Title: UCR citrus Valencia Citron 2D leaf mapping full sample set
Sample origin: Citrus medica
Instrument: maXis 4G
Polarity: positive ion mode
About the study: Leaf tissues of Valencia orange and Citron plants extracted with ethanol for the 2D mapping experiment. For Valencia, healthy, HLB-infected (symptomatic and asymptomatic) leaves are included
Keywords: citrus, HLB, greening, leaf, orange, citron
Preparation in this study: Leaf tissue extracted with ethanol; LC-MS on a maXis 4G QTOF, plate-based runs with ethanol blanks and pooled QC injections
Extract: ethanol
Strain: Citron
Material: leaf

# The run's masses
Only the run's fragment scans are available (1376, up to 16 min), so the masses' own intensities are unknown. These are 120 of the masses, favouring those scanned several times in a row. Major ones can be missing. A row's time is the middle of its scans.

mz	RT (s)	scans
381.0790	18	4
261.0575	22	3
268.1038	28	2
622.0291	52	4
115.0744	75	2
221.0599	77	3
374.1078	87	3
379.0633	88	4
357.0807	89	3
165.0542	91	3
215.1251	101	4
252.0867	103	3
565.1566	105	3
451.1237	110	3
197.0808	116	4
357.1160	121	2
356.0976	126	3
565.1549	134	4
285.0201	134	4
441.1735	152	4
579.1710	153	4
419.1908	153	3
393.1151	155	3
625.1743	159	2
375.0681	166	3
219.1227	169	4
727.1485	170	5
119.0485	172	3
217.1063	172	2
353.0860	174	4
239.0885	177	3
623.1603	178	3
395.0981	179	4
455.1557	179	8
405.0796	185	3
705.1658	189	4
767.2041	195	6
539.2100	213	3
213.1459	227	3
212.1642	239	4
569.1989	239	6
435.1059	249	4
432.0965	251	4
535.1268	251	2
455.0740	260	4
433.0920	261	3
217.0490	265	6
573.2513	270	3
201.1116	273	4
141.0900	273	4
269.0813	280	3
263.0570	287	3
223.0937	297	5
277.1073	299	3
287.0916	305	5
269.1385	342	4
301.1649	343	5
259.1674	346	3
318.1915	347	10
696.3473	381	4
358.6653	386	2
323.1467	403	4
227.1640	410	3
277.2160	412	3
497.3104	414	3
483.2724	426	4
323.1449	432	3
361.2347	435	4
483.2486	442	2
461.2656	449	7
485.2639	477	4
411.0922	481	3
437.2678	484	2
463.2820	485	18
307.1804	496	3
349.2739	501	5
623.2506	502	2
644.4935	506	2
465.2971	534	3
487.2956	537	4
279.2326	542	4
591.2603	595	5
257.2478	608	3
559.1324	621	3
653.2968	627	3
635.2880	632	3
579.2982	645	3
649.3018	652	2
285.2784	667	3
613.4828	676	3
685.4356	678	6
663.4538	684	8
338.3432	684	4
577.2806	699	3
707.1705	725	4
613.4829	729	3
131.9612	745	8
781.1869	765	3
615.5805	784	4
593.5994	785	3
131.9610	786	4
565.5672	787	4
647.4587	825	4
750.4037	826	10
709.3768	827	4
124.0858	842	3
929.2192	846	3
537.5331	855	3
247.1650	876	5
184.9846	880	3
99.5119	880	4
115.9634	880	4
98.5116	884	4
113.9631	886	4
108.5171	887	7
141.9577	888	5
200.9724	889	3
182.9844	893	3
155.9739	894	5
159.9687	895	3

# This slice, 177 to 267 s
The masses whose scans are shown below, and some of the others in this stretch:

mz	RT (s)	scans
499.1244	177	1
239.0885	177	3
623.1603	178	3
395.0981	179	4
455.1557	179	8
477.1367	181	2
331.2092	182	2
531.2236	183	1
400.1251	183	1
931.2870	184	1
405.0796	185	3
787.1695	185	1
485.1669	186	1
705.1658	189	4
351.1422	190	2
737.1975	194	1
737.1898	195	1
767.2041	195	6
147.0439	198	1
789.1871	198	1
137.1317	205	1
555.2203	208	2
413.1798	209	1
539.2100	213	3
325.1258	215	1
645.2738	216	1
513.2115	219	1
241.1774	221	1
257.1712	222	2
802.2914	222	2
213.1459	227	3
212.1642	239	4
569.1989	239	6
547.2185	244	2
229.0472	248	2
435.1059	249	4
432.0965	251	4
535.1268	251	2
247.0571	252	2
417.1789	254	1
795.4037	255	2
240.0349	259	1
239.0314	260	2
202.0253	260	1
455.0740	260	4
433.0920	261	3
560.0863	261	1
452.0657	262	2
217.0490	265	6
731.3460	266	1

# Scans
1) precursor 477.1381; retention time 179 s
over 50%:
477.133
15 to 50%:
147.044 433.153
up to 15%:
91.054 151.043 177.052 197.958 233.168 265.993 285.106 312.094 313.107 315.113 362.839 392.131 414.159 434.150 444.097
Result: Ion formula C21H26NaO11+; adduct and structure open. Another ion of the same compound would help confirm this.

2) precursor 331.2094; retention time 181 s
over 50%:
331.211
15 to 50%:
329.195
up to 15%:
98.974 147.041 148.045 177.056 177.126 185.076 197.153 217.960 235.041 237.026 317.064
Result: Tentative composition C15H32NaO6+. Another ion of the same compound would help confirm this.

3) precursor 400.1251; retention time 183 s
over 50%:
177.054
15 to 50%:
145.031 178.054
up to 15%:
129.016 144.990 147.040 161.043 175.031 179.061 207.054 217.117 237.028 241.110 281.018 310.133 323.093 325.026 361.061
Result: C17H22NO10+; most likely C17H18O10 as [M+NH4]+. No structure assigned. Another ion of the same compound would help confirm this.
Annotated peaks: 161.043 C6H9O5+; 177.054 C10H9O3+

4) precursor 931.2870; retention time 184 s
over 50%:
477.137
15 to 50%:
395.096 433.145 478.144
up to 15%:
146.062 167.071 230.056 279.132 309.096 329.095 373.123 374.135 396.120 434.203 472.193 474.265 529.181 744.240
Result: Tentative composition C44H51O22+.
Annotated peaks: 167.071 C9H11O3+; 309.096 C15H17O7+; 329.095 C25H13O+; 373.123 C27H17O2+; 395.096 C18H19O10+; 477.137 C23H25O11+; 529.181 C31H29O8+

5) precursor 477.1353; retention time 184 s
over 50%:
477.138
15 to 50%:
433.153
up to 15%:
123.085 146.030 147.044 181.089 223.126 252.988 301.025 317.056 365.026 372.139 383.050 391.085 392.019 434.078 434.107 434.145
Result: Ion formula C21H26NaO11+; adduct and structure open. Another ion of the same compound would help confirm this.

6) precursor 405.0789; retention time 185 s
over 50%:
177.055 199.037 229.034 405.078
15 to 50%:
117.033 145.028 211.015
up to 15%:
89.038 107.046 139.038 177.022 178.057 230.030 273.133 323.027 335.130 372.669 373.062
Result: Appears at about the same time as scan 3, and together they fit one molecule, C17H18O10, as [M+NH4]+ there and [M+Na]+ here. So this ion is probably C17H18NaO10+.
Annotated peaks: 89.038 C7H5+; 107.046 C5H8NaO+; 117.033 C8H5O+; 139.038 C7H7O3+; 145.028 C9H5O2+; 177.055 C10H9O3+; 229.034 C9H9O7+; 405.078 precursor

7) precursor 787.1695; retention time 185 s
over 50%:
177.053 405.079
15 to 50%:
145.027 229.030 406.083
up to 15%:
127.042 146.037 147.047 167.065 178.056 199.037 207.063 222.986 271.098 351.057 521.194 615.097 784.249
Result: Elutes with scan 3, and the two masses fit one molecule, C17H18O10, as [M+NH4]+ there and [2M+Na]+ here. That would make the ion C34H36NaO20+.
Annotated peaks: 145.027 C9H5O2+; 229.030 C7H10NaO7+; 271.098 C16H15O4+; 351.057 C12H15O12+

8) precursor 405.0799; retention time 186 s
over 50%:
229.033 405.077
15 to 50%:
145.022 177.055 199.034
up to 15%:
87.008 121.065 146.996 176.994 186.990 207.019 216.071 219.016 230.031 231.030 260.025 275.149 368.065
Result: Appears at about the same time as scan 3, and the two masses fit one molecule, C17H18O10, as [M+NH4]+ there and [M+Na]+ here. That would make the ion C17H18NaO10+.
Annotated peaks: 87.008 C3H3O3+; 121.065 C8H9O+; 177.055 C10H9O3+; 199.034 C10H8NaO3+; 229.033 C9H9O7+; 231.030 C12H7O5+; 405.077 precursor

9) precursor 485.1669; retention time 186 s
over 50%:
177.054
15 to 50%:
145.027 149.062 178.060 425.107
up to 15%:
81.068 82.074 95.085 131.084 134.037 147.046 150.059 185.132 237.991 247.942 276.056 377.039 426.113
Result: Tentative composition C22H29O12+.
Annotated peaks: 95.085 C7H11+; 131.084 C10H11+; 145.027 C9H5O2+; 177.054 C10H9O3+; 185.132 C14H17+; 425.107 C19H21O11+ loss of C3H8O

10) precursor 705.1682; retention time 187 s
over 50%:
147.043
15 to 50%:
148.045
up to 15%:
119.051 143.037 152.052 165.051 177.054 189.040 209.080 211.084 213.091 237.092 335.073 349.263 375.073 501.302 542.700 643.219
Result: The ion is best explained as C29H33F3N2O13P+.
Annotated peaks: 119.051 C5H8FO2+; 147.043 C9H7O2+

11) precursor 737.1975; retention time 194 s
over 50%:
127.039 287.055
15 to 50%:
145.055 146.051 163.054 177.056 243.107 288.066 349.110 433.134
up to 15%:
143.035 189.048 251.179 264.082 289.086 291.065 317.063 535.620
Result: Tentative composition C33H37O19+. This scan alone may not settle the call.
Annotated peaks: 127.039 C6H7O3+; 163.054 C13H7+; 243.107 C8H19O8+; 251.179 C19H23+; 287.055 C15H11O6+; 289.086 C19H13O3+; 291.065 C18H11O4+; 317.063 C16H13O7+; 349.110 C14H21O10+; 433.134 C18H25O12+

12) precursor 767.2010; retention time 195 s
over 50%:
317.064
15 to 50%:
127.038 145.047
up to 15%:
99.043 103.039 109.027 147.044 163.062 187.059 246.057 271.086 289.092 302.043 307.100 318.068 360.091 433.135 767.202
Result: C34H39O20+; most likely C34H38O20 as [M+H]+. No structure assigned.
Chance of each structure for C34H38O20 [M+H]+: COc1cc(-c2oc3cc(O)cc(O)c3c(=O)c2OC2OC(COC(=O)CC(C)(O)CC(=O)O)C(O)C(O)C2OC2OC(C)C(=O)C(O)C2O)ccc1O (in silico) 11%; not listed 89%
Annotated peaks: 99.043 C5H7O2+; 103.039 C4H7O3+; 109.027 C6H5O2+; 127.038 C6H7O3+; 187.059 C8H11O5+; 289.092 C12H17O8+; 307.100 C12H19O9+; 317.064 C16H13O7+; 433.135 C18H25O12+; 767.202 precursor

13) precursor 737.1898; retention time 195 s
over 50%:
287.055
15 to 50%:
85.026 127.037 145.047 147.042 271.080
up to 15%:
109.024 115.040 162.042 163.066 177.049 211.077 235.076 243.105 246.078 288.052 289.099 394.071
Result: Tentative composition C33H37O19+.
Annotated peaks: 115.040 C5H7O3+; 147.042 C9H7O2+; 235.076 C16H11O2+; 243.105 C8H19O8+; 271.080 C12H15O7+; 287.055 C15H11O6+; 289.099 C23H13+

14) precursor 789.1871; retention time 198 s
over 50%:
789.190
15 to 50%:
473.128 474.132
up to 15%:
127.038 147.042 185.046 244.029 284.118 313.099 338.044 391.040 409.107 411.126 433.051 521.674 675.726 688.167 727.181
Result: Elutes with scan 12, and the two masses fit one molecule, C34H38O20, as [M+H]+ there and [M+Na]+ here. The ion is then C34H38NaO20+.
Annotated peaks: 127.038 C6H7O3+; 147.042 C7H8NaO2+; 727.181 C33H36NaO17+ loss of CH2O3; 789.190 precursor

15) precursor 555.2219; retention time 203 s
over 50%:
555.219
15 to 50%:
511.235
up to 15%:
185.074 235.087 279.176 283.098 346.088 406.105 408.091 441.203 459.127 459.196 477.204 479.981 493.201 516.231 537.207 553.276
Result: Tentative composition C28H36NaO10+. This scan alone may not settle the call.

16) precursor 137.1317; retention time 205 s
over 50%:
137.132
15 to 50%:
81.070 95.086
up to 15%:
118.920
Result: Ion formula C10H17+; adduct and structure open.
Annotated peaks: 81.070 C6H9+ loss of C4H8; 95.086 C7H11+ loss of C3H6; 137.132 precursor

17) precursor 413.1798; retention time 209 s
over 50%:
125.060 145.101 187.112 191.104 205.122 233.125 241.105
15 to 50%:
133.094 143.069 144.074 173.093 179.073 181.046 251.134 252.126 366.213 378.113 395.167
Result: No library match. Formula: undetermined. Mass differences fit H2O to 395.167.

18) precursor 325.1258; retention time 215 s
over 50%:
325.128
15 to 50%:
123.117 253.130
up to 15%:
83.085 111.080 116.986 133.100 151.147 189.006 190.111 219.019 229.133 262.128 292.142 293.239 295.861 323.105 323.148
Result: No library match. Formula: undetermined.

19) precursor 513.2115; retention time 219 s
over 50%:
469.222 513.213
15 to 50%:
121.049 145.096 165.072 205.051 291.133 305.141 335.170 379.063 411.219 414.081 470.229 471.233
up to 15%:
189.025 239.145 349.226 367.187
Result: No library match. Formula: undetermined. Mass differences fit CO2 to 469.222.

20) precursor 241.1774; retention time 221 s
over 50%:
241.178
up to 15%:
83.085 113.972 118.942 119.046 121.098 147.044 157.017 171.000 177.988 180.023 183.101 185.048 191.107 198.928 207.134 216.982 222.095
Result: Ion formula C12H26NaO3+; adduct and structure open. Another ion of the same compound would help confirm this.

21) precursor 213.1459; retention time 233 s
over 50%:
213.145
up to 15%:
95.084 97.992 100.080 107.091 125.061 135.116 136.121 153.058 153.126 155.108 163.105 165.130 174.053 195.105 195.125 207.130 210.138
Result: Tentative composition C10H22NaO3+. Another ion of the same compound would help confirm this.

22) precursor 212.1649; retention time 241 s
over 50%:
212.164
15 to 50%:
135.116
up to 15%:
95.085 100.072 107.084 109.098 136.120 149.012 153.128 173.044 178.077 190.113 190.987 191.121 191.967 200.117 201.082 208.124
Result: Ion formula C12H22NO2+; adduct and structure open.

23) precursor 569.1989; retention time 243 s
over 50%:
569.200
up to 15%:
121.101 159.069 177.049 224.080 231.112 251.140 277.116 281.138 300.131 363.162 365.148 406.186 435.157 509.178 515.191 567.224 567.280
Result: Tentative composition C28H34NaO11+. Another ion of the same compound would help confirm this.
Annotated peaks: 121.101 C9H13+; 281.138 C15H21O5+; 569.200 precursor

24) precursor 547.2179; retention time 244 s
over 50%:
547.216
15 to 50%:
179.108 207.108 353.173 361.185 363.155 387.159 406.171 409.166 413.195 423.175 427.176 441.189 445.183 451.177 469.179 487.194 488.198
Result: Tentative composition C28H35O11+.
Annotated peaks: 353.173 C22H25O4+; 361.185 C17H29O8+; 363.155 C23H23O4+; 387.159 C25H23O4+; 413.195 C24H29O6+; 427.176 C24H27O7+; 441.189 C25H29O7+; 445.183 C24H29O8+; 451.177 C26H27O7+; 487.194 C26H31O9+ loss of C2H4O2; 547.216 precursor

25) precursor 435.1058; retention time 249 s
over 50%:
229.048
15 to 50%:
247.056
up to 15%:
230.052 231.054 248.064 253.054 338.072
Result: Ion formula C22H20NaO8+; adduct and structure open.
Annotated peaks: 247.056 C11H12NaO5+

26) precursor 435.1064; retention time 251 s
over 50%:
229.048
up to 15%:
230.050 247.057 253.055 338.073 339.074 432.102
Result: Ion formula C22H20NaO8+; adduct and structure open.

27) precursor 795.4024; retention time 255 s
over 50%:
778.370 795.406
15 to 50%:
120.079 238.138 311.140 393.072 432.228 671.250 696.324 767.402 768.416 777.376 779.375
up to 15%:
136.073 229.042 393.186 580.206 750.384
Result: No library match. Formula: undetermined. Mass differences fit NH3 to 778.370, CO to 767.402, CH3NO to 750.384.

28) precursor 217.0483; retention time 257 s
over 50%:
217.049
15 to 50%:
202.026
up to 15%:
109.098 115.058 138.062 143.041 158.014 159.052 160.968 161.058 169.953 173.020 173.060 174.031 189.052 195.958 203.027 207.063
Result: C12H9O4+; most likely C12H8O4 as [M+H]+. No structure assigned. This scan alone may not settle the call.
Chance of each structure for C12H8O4 [M+H]+: Isobergaptene, COc1cc2occc2c2oc(=O)ccc12 14%; Bergapten, COc1c2ccoc2cc2oc(=O)ccc12 10%; 4-methoxyfuro[2,3-f][1]benzofuran-8-carbaldehyde, COc1c2ccoc2c(C=O)c2ccoc12 7%; 4-methoxyfuro[2,3-f]chromen-7-one, COc1cc2oc(=O)ccc2c2occc12 7%; 4-methoxyfuro[2,3-g]chromen-6-one, COc1c2ccoc2cc2ccc(=O)oc12 3%; not listed 59%
Annotated peaks: 161.058 C10H9O2+ loss of C2O2; 173.060 C11H9O2+ loss of CO2; 217.049 precursor

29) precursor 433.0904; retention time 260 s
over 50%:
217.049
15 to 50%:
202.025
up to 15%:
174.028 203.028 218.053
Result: Comes out with scan 28, and the two masses fit one molecule, C12H8O4, as [M+H]+ there and [2M+H]+ here. So this ion is probably C24H17O8+.
Annotated peaks: 217.049 C12H9O4+

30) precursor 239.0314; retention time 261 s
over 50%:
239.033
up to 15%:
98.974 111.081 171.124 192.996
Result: Tentative composition C12H8NaO4+. Another ion of the same compound would help confirm this.

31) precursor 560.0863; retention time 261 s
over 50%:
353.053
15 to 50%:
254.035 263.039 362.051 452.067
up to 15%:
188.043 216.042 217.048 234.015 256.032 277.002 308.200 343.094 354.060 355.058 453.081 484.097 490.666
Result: [M+H]+ of C28H18ClF4NO5; best candidate, uncertain: Cc1cc2c(-c3cccc(C=CC(=O)O)c3)c(CC(=O)Nc3ccc(F)cc3C(F)(F)F)c(=O)oc2cc1Cl. This scan alone may not settle the call.
Chance of each structure for C28H18ClF4NO5 [M+H]+: Cc1cc2c(-c3cccc(C=CC(=O)O)c3)c(CC(=O)Nc3ccc(F)cc3C(F)(F)F)c(=O)oc2cc1Cl 65%; not listed 35%
Annotated peaks: 277.002 C15H5ClF3+

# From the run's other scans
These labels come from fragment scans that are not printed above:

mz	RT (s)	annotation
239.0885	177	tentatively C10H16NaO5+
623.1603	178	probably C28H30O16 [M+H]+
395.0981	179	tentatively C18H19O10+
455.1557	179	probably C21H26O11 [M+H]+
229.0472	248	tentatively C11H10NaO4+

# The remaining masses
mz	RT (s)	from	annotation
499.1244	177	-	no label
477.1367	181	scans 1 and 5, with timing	probably [M+Na]+ of the molecule that gives 455.1557 (C21H26O11)
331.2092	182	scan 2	tentatively C15H32NaO6+
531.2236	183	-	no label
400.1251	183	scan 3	probably C17H18O10 [M+NH4]+
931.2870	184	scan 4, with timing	tentatively C44H51O22+, though it may just be [2M+Na]+ of the molecule that gives 455.1557 (C21H26O11)
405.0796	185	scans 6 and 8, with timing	probably [M+Na]+ of the molecule that gives 400.1251 (C17H18O10)
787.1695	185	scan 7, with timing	probably [2M+Na]+ of the molecule that gives 400.1251 (C17H18O10)
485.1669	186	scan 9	tentatively C22H29O12+
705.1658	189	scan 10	C29H33F3N2O13P+
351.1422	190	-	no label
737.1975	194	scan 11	tentatively C33H37O19+
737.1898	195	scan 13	tentatively C33H37O19+
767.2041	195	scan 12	probably C34H38O20 [M+H]+
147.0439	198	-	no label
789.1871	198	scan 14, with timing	probably [M+Na]+ of the molecule that gives 767.2041 (C34H38O20)
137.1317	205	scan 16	C10H17+
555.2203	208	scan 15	tentatively C28H36NaO10+
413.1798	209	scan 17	no label
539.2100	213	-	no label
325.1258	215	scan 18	no label
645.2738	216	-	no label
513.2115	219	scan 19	no label
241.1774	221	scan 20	probably C12H26NaO3+
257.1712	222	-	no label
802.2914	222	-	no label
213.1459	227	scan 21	tentatively C10H22NaO3+
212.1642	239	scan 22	probably C12H22NO2+
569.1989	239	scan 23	tentatively C28H34NaO11+
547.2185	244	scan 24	tentatively C28H35O11+
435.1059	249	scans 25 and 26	C22H20NaO8+
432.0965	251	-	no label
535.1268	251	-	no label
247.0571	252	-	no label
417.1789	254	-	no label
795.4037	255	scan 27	no label
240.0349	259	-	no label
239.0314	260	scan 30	tentatively C12H8NaO4+
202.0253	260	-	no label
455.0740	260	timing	probably [2M+Na]+ of the molecule that gives 217.0490 (C12H8O4)
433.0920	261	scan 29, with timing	probably [2M+H]+ of the molecule that gives 217.0490 (C12H8O4)
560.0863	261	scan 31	tentatively Cc1cc2c(-c3cccc(C=CC(=O)O)c3)c(CC(=O)Nc3ccc(F)cc3C(F)(F)F)c(=O)oc2cc1Cl, C28H18ClF4NO5 [M+H]+
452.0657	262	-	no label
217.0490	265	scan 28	probably C12H8O4 [M+H]+
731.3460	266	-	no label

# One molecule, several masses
- At 179 s, 2 masses probably come from one molecule, C21H26O11: 455.1557 [M+H]+ and 477.1367 [M+Na]+.
- At 183 s, 3 masses probably come from one molecule, C17H18O10: 400.1251 [M+NH4]+, 405.0796 [M+Na]+ and 787.1695 [2M+Na]+.
- At 195 s, 2 masses probably come from one molecule, C34H38O20: 767.2041 [M+H]+ and 789.1871 [M+Na]+.
- At 265 s, 3 masses probably come from one molecule, C12H8O4: 217.0490 [M+H]+, 433.0920 [2M+H]+ and 455.0740 [2M+Na]+.